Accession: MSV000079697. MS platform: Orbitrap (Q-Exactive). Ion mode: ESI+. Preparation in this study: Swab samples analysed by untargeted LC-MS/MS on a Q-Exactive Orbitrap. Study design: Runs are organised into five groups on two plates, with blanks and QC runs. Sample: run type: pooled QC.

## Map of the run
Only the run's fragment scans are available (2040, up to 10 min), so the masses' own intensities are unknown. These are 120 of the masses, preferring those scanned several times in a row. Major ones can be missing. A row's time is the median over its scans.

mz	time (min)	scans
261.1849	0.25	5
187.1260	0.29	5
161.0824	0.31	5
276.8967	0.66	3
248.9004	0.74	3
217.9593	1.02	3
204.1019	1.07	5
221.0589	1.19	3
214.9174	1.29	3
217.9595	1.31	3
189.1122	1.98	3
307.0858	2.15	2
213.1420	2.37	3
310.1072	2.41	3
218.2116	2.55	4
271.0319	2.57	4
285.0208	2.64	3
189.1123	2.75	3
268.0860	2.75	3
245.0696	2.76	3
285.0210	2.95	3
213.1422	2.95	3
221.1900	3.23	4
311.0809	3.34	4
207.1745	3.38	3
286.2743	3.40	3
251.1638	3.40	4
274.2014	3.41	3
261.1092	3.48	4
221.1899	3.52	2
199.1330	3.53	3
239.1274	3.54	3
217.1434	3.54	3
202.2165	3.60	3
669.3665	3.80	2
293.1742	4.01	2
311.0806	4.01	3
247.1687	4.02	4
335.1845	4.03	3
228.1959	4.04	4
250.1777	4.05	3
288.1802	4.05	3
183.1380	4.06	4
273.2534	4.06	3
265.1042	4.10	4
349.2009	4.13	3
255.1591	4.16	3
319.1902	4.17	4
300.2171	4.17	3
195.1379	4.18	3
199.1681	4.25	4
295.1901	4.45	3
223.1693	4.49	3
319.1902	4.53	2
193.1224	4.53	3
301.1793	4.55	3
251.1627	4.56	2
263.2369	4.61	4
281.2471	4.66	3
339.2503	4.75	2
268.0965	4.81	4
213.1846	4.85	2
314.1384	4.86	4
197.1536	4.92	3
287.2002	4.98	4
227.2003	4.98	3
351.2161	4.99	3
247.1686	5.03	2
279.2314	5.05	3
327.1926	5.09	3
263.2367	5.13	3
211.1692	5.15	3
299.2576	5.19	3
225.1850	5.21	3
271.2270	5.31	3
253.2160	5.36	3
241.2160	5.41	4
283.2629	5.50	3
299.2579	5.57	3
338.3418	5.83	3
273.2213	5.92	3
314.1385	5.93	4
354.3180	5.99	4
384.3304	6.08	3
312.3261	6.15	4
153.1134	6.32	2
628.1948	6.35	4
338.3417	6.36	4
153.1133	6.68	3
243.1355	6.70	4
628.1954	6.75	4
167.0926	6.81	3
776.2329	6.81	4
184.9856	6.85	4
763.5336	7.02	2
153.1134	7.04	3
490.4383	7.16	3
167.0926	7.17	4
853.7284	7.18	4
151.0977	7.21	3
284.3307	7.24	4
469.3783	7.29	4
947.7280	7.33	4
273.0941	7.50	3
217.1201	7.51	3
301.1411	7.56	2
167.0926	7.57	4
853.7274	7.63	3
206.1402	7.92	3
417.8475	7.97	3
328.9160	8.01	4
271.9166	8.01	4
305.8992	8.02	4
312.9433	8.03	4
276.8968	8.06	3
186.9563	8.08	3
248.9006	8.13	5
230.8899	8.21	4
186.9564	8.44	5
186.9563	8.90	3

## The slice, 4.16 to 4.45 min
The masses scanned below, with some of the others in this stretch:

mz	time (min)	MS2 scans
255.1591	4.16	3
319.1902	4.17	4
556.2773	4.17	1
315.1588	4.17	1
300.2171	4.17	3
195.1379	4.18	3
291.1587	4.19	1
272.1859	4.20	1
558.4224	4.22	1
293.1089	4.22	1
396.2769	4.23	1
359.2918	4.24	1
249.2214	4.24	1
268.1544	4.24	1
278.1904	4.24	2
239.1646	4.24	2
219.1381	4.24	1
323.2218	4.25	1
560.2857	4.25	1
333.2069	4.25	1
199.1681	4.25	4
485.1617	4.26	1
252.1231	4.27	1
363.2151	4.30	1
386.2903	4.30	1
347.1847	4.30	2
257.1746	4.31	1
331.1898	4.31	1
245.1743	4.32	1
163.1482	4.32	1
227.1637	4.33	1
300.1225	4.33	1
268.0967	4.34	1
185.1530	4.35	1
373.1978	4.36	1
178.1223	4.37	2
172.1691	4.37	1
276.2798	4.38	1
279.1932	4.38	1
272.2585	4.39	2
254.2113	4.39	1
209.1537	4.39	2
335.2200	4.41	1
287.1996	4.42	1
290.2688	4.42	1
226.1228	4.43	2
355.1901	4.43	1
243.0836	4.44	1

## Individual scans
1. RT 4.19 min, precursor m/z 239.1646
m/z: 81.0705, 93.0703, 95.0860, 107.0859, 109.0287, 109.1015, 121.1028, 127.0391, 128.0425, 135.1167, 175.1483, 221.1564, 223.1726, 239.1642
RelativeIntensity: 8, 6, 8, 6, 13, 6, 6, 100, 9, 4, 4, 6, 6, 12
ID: Best ion formula, uncertain: C14H23O3+.
Peak formulas, by exact mass: 81.0705 C6H9+; 93.0703 C7H9+; 95.0860 C7H11+; 107.0859 C8H11+; 109.0287 C6H5O2+; 109.1015 C8H13+; 127.0391 C6H7O3+; 239.1642 precursor

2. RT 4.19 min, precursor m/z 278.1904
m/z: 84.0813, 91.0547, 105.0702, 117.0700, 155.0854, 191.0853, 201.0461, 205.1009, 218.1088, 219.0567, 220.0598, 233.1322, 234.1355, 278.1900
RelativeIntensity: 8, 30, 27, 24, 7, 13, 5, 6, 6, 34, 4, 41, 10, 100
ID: Composition C20H24N+; not identified further. Class: Dibenzocycloheptenes.
Peak formulas, by exact mass: 84.0813 C5H10N+; 91.0547 C7H7+; 105.0702 C8H9+; 117.0700 C9H9+; 155.0854 C12H11+; 191.0853 C15H11+ loss of C5H13N; 205.1009 C16H13+ loss of C4H11N; 218.1088 C17H14+•; 233.1322 C18H17+ loss of C2H7N; 278.1900 precursor

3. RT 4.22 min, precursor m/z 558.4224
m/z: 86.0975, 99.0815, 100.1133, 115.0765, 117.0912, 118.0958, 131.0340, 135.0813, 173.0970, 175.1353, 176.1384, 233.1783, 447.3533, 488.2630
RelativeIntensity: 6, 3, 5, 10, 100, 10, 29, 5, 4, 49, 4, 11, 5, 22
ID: Composition C27H60NO10+; not identified further. Class: Organooxygen compounds.
Peak formulas, by exact mass: 115.0765 C6H11O2+; 117.0912 C6H13O2+; 131.0340 C5H7O4+; 135.0813 C9H11O+; 175.1353 C12H17N+•; 233.1783 C15H23NO+•

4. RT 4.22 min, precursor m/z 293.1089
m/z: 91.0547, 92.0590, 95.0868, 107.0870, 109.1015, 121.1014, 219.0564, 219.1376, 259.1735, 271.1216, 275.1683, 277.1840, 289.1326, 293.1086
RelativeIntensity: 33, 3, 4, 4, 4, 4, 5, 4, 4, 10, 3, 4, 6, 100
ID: Fragments with one fitting formula: 91.0547 C7H7+. No confident formula. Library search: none.

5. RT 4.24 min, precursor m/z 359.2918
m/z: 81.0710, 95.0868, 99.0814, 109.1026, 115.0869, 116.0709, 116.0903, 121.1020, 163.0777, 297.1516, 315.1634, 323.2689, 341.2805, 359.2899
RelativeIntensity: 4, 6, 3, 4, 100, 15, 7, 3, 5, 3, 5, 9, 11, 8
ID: [M+H]+ of C19H38N2O4; a weak lead is 3-hydroxytetradecanoyl ornithine, CCCCCCCCCCCC(O)CC(=O)NC(CCCN)C(=O)O or something close to it.
Peak formulas, by exact mass: 115.0869 C5H11N2O+; 116.0709 C5H10NO2+; 323.2689 C19H35N2O2+ loss of 2 H2O; 341.2805 C19H37N2O3+ loss of H2O; 359.2899 precursor

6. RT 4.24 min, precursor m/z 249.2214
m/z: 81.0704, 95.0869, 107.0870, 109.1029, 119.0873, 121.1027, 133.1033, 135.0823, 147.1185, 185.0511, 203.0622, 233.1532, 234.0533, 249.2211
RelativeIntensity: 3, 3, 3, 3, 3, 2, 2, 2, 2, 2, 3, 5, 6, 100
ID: Composition C17H29O+; not identified further. Another ion of the same compound would help confirm this.

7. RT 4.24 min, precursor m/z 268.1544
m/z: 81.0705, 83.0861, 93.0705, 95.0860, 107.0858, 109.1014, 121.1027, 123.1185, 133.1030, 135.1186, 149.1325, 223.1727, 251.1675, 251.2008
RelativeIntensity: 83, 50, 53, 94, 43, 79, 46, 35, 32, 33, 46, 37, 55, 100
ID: Best ion formula, uncertain: C14H22NO4+.

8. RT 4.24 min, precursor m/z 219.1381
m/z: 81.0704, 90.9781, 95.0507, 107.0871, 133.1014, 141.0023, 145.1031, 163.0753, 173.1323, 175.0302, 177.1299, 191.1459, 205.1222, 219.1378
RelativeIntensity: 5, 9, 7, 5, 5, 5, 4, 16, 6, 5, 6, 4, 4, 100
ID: Composition C14H19O2+; not identified further. This scan alone may not settle the call.

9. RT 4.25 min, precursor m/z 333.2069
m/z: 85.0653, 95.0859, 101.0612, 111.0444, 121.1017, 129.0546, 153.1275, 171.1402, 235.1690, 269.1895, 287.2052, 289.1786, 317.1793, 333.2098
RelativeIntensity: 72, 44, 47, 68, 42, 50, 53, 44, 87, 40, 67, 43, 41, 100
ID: Tentative formulas, best first: C20H29O4+ 0.83. If right, neutral C20H28O4, [M+H]+. Under C20H29O4+: fragments: 269.1895 C19H25O+, 235.1690 C15H23O2+, 153.1275 C10H17O+, 129.0546 C6H9O3+, 111.0444 C6H7O2+, 95.0859 C7H11+, 85.0653 C5H9O+. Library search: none.

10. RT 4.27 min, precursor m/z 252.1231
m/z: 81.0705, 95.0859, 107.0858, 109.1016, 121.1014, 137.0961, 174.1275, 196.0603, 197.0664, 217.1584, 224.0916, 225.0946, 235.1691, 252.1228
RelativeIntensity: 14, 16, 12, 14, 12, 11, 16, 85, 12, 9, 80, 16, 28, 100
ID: C13H18NO4+; most likely C13H17NO4 as [M+H]+. No structure assigned. Class: Pyridines and derivatives.
Chance of each structure for C13H17NO4 [M+H]+: CCOC(=O)c1cc(C(=O)OCC)c(C)nc1C, p=48%; diethyl 2-ethylpyridine-3,5-dicarboxylate, CCOC(=O)c1cnc(CC)c(C(=O)OCC)c1, p=7%; other, p=45%
Peak formulas, by exact mass: 81.0705 C6H9+; 95.0859 C7H11+; 107.0858 C8H11+; 109.1016 C8H13+; 137.0961 C9H13O+; 174.1275 C12H16N+ loss of CH2O4; 196.0603 C9H10NO4+ loss of C4H8; 224.0916 C11H14NO4+ loss of C2H4; 252.1228 precursor

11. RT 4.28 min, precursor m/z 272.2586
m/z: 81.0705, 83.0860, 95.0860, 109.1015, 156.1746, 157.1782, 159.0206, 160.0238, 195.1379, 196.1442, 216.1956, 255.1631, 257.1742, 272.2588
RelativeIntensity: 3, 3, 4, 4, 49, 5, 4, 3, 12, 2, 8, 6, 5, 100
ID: Composition C16H34NO2+; not identified further.
Peak formulas, by exact mass: 81.0705 C6H9+; 83.0860 C6H11+; 95.0860 C7H11+; 109.1015 C8H13+; 156.1746 C10H22N+; 216.1956 C12H26NO2+ loss of C4H8; 272.2588 precursor

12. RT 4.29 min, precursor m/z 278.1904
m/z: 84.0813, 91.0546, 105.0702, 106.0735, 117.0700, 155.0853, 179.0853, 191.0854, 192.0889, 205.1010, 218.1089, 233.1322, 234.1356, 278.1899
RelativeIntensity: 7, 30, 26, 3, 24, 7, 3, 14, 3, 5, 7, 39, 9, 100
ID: Composition C20H24N+; not identified further. Class: Dibenzocycloheptenes.
Peak formulas, by exact mass: 84.0813 C5H10N+; 91.0546 C7H7+; 105.0702 C8H9+; 117.0700 C9H9+; 155.0853 C12H11+; 179.0853 C14H11+ loss of C6H13N; 191.0854 C15H11+ loss of C5H13N; 205.1010 C16H13+ loss of C4H11N; 218.1089 C17H14+•; 233.1322 C18H17+ loss of C2H7N; 278.1899 precursor

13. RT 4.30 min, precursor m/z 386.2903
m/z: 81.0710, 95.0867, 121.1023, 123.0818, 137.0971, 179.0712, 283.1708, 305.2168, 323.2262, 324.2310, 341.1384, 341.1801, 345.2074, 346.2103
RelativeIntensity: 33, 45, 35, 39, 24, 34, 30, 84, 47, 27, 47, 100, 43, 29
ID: Best ion formula, uncertain: C21H40NO5+.

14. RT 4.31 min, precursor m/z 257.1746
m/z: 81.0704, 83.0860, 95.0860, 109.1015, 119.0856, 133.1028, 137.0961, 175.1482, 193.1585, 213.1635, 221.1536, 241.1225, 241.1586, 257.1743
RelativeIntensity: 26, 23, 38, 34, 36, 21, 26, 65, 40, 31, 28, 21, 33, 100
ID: A weak lead: FA 14:2;O2, C14H24O4, [M+H]+.
Peak formulas, by exact mass: 81.0704 C6H9+; 83.0860 C6H11+; 95.0860 C7H11+; 109.1015 C8H13+; 119.0856 C9H11+; 137.0961 C9H13O+; 175.1482 C13H19+; 193.1585 C13H21O+ loss of CH2O2 + H2O; 221.1536 C14H21O2+ loss of 2 H2O; 257.1743 precursor

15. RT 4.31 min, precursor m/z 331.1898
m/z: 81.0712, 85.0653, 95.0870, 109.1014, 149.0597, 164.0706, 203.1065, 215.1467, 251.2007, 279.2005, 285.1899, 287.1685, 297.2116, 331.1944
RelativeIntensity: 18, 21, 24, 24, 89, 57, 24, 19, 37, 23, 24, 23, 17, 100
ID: Fragments with one fitting formula: 109.1014 C8H13+, 85.0653 C5H9O+. No confident formula. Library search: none.

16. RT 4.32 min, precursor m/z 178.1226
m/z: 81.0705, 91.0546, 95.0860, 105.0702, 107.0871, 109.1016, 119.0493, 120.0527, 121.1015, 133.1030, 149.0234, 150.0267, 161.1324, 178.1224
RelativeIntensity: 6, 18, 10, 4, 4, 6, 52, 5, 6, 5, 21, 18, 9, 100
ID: C11H16NO+; most likely C11H16NO as [M]+. No structure assigned.
Peak formulas, by exact mass: 81.0705 C6H9+ loss of C5H7NO; 91.0546 C7H7+ loss of C4H9NO; 95.0860 C7H11+ loss of C4H5NO; 105.0702 C8H9+ loss of C3H7NO; 109.1016 C8H13+ loss of C3H3NO; 119.0493 C8H7O+ loss of C3H9N; 178.1224 precursor

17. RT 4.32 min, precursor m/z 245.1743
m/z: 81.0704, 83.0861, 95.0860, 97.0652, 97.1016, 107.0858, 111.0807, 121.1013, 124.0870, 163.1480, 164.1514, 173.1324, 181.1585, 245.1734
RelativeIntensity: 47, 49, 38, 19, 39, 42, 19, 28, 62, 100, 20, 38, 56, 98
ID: Mass differences fit CH2O2 + H2O to 181.1585. Fragments with one fitting formula: 124.0870 C6H10N3+, 111.0807 C7H11O+, 97.1016 C7H13+, 97.0652 C6H9O+, 95.0860 C7H11+, 83.0861 C6H11+, 81.0704 C6H9+. No confident formula. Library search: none.

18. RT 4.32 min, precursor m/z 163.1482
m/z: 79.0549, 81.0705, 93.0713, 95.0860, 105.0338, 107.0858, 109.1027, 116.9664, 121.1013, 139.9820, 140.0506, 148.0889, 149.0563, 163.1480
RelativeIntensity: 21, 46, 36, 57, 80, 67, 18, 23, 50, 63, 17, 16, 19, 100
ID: Composition C12H19+; not identified further.

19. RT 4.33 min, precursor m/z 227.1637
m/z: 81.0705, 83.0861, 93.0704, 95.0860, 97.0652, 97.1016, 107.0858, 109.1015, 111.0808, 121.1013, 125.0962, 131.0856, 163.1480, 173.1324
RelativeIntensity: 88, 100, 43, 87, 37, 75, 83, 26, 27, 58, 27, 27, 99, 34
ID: Neutral formula C13H24O4 ([M+H-H2O]+); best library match Brassylic acid, SMILES O=C(O)CCCCCCCCCCCC(=O)O. The spectrum does not place double bonds or branches.
Peak formulas, by exact mass: 81.0705 C6H9+; 83.0861 C6H11+; 93.0704 C7H9+; 95.0860 C7H11+; 97.0652 C6H9O+; 97.1016 C7H13+; 107.0858 C8H11+; 109.1015 C8H13+; 111.0808 C7H11O+; 125.0962 C8H13O+; 131.0856 C10H11+; 163.1480 C12H19+ loss of CH2O2 + H2O; 173.1324 C13H17+ loss of 3 H2O

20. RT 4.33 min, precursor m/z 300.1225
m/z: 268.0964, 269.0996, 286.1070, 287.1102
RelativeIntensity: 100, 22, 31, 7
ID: C17H18NO4+; most likely C17H17NO4 as [M+H]+. No structure assigned. Class: Coumarins and derivatives.
Chance of each structure for C17H17NO4 [M+H]+: COC(=O)c1cc2cc3c4c(c2oc1=O)CCCN4CCC3 (in silico), p=20%; other, p=80%
Peak formulas, by exact mass: 268.0964 C16H14NO3+ loss of CH4O; 286.1070 C16H16NO4+ loss of CH2

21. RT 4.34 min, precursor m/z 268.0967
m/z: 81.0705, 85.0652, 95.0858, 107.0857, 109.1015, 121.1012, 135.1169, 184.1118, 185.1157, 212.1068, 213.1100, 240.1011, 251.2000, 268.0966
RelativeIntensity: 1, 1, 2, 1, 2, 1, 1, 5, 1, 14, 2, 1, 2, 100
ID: Composition C16H14NO3+; not identified further. Class: Coumarins and derivatives.
Peak formulas, by exact mass: 81.0705 C6H9+; 184.1118 C13H14N+ loss of C3O3; 212.1068 C14H14NO+ loss of C2O2; 268.0966 precursor

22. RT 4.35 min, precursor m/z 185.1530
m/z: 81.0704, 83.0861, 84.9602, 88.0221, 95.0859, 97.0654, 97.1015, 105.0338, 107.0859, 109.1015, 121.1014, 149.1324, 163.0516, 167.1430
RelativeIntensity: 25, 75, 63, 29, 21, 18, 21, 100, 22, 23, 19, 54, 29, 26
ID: Composition C11H21O2+; not identified further.

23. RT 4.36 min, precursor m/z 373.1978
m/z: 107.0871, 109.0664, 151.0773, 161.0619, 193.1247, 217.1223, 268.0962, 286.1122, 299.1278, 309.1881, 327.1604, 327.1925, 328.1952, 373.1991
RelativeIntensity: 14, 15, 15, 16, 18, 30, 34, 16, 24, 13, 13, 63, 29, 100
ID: Best ion formula, uncertain: C20H30NaO5+.

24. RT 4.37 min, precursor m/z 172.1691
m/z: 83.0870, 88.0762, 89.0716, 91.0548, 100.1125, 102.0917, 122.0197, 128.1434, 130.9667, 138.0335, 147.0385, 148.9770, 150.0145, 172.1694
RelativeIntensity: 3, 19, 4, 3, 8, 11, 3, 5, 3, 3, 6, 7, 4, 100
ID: C10H22NO+; most likely C10H21NO as [M+H]+. No structure assigned.
Peak formulas, by exact mass: 88.0762 C4H10NO+ loss of C6H12; 100.1125 C6H14N+ loss of C4H8O; 102.0917 C5H12NO+ loss of C5H10; 128.1434 C8H18N+ loss of C2H4O; 172.1694 precursor

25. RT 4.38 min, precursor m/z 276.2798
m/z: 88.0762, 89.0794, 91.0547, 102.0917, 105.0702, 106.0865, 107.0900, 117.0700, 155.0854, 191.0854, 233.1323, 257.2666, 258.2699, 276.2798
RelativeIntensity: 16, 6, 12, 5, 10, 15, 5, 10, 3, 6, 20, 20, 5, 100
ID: No confident formula. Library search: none.

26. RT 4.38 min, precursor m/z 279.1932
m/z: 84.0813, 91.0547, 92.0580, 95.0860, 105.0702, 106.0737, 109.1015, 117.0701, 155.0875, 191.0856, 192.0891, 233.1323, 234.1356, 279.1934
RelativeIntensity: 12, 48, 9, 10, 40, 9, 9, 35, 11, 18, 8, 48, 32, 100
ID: Composition C20H24N+; not identified further. The selected precursor is its M+1 isotope peak.

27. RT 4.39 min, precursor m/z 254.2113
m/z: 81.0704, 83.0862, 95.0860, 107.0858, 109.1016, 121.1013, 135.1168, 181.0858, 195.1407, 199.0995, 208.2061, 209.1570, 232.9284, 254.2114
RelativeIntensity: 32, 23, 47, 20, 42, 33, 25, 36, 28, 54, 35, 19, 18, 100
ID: Composition C15H28NO2+; not identified further.

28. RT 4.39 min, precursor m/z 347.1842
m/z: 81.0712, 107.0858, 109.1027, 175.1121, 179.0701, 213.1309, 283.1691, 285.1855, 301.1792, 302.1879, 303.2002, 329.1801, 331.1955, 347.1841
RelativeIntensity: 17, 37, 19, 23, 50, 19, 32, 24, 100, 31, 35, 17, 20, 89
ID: Composition C20H27O5+; not identified further.

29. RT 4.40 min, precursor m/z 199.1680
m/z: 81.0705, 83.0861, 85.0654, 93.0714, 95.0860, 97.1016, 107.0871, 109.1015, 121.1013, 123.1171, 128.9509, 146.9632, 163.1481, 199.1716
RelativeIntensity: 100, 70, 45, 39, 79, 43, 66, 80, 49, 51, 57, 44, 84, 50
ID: Mass differences fit 2 H2O to 163.1481. Fragments with one fitting formula: 123.1171 C9H15+, 109.1015 C8H13+, 97.1016 C7H13+, 95.0860 C7H11+, 85.0654 C5H9O+, 83.0861 C6H11+, 81.0705 C6H9+. No confident formula. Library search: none.

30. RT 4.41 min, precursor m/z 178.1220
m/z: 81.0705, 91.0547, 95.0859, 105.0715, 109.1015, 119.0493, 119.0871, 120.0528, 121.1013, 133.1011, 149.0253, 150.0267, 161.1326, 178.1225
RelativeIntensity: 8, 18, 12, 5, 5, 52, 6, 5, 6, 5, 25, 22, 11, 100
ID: Composition C11H16NO+; not identified further.
Peak formulas, by exact mass: 81.0705 C6H9+ loss of C5H7NO; 91.0547 C7H7+ loss of C4H9NO; 95.0859 C7H11+ loss of C4H5NO; 109.1015 C8H13+ loss of C3H3NO; 119.0493 C8H7O+ loss of C3H9N; 133.1011 C10H13+ loss of CH3NO; 178.1225 precursor

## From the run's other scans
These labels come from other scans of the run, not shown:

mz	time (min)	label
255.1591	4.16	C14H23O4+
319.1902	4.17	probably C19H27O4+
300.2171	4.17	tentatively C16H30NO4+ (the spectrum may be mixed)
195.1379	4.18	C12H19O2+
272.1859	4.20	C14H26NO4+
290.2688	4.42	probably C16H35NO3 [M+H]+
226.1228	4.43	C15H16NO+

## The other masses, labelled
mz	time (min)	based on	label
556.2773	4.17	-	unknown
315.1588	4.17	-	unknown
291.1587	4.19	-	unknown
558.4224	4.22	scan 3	C27H60NO10+
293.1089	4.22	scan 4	unknown
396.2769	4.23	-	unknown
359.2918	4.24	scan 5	tentatively 3-hydroxytetradecanoyl ornithine or an isomer, C19H38N2O4 [M+H]+
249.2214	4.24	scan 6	probably C17H29O+
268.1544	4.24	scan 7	tentatively C14H22NO4+
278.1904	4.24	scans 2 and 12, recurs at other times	C20H24N+ (perhaps background, or a peak's tail)
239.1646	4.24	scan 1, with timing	probably [M+H-H2O]+ of the molecule that gives 257.1746 (tentatively FA 14:2;O2)
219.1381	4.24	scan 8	probably C14H19O2+
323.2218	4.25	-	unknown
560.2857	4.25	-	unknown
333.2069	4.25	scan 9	unknown
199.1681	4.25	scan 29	unknown
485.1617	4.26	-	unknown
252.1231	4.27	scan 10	probably C13H17NO4 [M+H]+
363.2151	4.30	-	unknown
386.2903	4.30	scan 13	tentatively C21H40NO5+
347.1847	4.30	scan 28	probably C20H27O5+
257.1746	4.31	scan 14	tentatively FA 14:2;O2, C14H24O4 [M+H]+
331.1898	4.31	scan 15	unknown
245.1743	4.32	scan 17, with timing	probably [M+H]+ of the molecule that gives 227.1637 (putatively Brassylic acid or an isomer), usually a lab contaminant
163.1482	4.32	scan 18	probably C12H19+
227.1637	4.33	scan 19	putatively Brassylic acid or an isomer, C13H24O4 [M+H-H2O]+, usually a lab contaminant
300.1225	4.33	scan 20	probably C17H17NO4 [M+H]+
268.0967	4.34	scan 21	C16H14NO3+
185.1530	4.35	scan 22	probably C11H21O2+
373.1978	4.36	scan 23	tentatively C20H30NaO5+
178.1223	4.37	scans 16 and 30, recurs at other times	probably C11H16NO [M]+ (perhaps background, or a peak's tail)
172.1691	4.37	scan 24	probably C10H21NO [M+H]+
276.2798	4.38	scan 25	unknown
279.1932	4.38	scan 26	perhaps an isotope peak of C20H24N+
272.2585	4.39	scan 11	C16H34NO2+
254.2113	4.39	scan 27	probably C15H28NO2+
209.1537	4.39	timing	probably [M+H-2H2O]+ of the molecule that gives 227.1637 (putatively Brassylic acid or an isomer), usually a lab contaminant
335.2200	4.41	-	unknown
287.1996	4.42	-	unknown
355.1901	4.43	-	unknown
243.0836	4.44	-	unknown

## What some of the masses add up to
- At 4.31 min, 2 masses probably come from one molecule, tentatively FA 14:2;O2 (C14H24O4): 257.1746 [M+H]+ and 239.1646 [M+H-H2O]+.
- At 4.33 min, 3 masses probably come from one molecule, putatively Brassylic acid or an isomer (C13H24O4), usually a lab contaminant: 227.1637 [M+H-H2O]+, 245.1743 [M+H]+ and 209.1537 [M+H-2H2O]+.